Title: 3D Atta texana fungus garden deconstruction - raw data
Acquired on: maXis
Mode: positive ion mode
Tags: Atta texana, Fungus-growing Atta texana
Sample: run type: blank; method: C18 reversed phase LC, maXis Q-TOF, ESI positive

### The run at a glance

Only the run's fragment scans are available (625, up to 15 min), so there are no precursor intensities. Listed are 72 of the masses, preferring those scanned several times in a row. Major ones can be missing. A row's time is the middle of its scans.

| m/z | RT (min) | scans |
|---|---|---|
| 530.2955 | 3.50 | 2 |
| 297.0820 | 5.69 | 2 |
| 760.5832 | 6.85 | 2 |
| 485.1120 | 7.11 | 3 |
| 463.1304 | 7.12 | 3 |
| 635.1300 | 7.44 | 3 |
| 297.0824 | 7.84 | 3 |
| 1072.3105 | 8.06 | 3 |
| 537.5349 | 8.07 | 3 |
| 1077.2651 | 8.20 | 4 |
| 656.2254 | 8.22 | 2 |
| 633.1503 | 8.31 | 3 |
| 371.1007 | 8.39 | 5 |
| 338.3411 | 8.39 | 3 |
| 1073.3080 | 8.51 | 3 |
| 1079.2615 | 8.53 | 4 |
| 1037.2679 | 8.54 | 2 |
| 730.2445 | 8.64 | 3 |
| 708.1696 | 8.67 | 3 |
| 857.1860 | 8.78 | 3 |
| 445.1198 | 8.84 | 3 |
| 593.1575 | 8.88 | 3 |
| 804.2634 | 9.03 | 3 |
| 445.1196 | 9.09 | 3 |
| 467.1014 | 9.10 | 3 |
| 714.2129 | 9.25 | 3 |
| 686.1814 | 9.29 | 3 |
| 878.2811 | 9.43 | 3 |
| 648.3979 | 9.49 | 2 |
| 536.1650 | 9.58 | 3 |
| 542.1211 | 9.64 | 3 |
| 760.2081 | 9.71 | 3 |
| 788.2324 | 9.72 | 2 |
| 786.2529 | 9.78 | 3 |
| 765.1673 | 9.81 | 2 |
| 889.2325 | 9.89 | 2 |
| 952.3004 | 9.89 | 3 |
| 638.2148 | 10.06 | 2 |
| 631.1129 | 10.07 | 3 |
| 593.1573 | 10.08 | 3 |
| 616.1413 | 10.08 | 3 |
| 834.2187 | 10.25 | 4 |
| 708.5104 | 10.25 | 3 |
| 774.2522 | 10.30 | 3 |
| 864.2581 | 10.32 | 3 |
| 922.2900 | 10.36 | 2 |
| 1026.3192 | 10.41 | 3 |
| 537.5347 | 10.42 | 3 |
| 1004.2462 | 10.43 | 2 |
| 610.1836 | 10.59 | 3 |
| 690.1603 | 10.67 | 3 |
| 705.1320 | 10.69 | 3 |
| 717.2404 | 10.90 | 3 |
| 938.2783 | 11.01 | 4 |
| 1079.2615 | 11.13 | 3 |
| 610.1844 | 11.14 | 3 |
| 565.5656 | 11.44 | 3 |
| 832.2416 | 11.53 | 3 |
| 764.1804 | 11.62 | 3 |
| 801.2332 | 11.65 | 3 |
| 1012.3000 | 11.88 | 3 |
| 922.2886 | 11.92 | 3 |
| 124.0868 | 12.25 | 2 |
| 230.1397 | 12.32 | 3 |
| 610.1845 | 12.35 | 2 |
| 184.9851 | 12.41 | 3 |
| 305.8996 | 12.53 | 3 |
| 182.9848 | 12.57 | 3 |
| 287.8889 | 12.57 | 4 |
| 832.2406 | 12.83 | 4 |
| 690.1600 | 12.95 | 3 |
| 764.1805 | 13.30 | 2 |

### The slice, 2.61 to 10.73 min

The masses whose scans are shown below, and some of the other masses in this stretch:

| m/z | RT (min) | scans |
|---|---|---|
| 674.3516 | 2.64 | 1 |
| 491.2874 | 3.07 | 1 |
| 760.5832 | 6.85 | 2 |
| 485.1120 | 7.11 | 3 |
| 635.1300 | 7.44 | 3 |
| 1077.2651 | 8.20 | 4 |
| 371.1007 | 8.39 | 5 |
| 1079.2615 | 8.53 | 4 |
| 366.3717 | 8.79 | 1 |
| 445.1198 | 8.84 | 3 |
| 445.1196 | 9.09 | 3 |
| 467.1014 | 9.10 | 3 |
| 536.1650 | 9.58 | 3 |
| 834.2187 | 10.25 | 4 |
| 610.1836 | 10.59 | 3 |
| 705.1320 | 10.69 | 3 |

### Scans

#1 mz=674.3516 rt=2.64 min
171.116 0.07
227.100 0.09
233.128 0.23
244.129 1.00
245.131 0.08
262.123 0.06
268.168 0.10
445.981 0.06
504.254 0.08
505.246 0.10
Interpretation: C32H48N7O9+; most likely C32H47N7O9 as [M+H]+. No structure assigned.
Chance of each structure for C32H47N7O9 [M+H]+:
  CC(N)C(=O)NC(C(=O)N1CCCC1C(=O)NC(Cc1ccc(O)cc1)C(=O)N1CCCC1C(=O)NC(CCC(N)=O)C(=O)O)C(C)C: 35%
  not listed: 65%
Peak formulas, by exact mass:
  262.123 C18H16NO+
  233.128 C13H17N2O2+
  171.116 C13H15+

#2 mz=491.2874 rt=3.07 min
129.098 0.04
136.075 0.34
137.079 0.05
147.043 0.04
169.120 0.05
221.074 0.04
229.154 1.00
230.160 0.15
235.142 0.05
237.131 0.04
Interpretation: C25H39N4O6+; most likely C25H38N4O6 as [M+H]+. No structure assigned. Likely class: Carboxylic acids and derivatives.
Chance of each structure for C25H38N4O6 [M+H]+:
  tyrosyl-l-valyl-l-prolyl-l-leucine, CC(C)CC(NC(=O)C1CCCN1C(=O)C(NC(=O)C(N)Cc1ccc(O)cc1)C(C)C)C(=O)O: 46%
  CCC(C)C(NC(=O)C1CCCN1C(=O)C(NC(=O)C(N)Cc1ccc(O)cc1)C(C)C)C(=O)O (in silico): 9%
  not listed: 45%
Peak formulas, by exact mass:
  229.154 C11H21N2O3+
  147.043 C9H7O2+
  136.075 C8H10NO+

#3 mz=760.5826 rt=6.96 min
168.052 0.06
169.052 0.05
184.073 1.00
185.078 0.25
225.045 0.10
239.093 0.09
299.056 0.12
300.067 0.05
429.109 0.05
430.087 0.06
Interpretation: PC 34:1, C42H82NO8P, [M+H]+; phosphatidylcholine by its class-specific fragments.
Peak formulas, by exact mass:
  184.073 C5H15NO4P+

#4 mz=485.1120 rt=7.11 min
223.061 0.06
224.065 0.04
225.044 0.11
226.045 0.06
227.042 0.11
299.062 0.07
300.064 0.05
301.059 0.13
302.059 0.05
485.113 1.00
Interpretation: Reads as siloxane background ion.

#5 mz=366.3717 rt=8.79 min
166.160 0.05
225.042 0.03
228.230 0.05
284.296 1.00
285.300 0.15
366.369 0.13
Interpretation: Ion formula C24H48NO+; adduct and structure open.
Chance of each structure for C24H47NO [M+H]+:
  N-cyclohexyloctadecanamide, CCCCCCCCCCCCCCCCCC(=O)NC1CCCCC1: 13%
  N-(3-ethylcyclobutyl)octadecanamide, CCCCCCCCCCCCCCCCCC(=O)NC1CC(CC)C1: 4%
  not listed: 83%
Peak formulas, by exact mass:
  366.369 C24H48NO+ (precursor)
  284.296 C18H38NO+ loss of C6H10

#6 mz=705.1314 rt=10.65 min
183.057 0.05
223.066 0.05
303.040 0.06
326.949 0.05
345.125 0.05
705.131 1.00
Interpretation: Level 4: C27H31FN2O17P+.
Peak formulas, by exact mass:
  705.131 C27H31FN2O17P+ (precursor)
  223.066 C14H8FN2+

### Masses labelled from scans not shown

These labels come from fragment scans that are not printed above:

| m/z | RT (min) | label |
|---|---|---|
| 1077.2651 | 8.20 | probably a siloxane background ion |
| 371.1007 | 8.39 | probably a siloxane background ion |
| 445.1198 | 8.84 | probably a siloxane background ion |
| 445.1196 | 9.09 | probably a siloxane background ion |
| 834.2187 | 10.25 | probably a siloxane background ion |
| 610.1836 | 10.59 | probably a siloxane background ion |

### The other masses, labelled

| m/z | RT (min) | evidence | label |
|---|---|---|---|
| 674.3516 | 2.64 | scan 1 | probably C32H47N7O9 [M+H]+ |
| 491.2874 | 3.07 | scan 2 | probably C25H38N4O6 [M+H]+ |
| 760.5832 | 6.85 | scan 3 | PC 34:1, C42H82NO8P [M+H]+ |
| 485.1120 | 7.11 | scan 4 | probably a siloxane background ion |
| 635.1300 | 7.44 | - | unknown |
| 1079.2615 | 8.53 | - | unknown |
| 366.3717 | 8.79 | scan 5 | C24H48NO+ |
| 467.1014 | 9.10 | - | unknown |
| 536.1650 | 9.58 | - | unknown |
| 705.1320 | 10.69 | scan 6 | C27H31FN2O17P+ |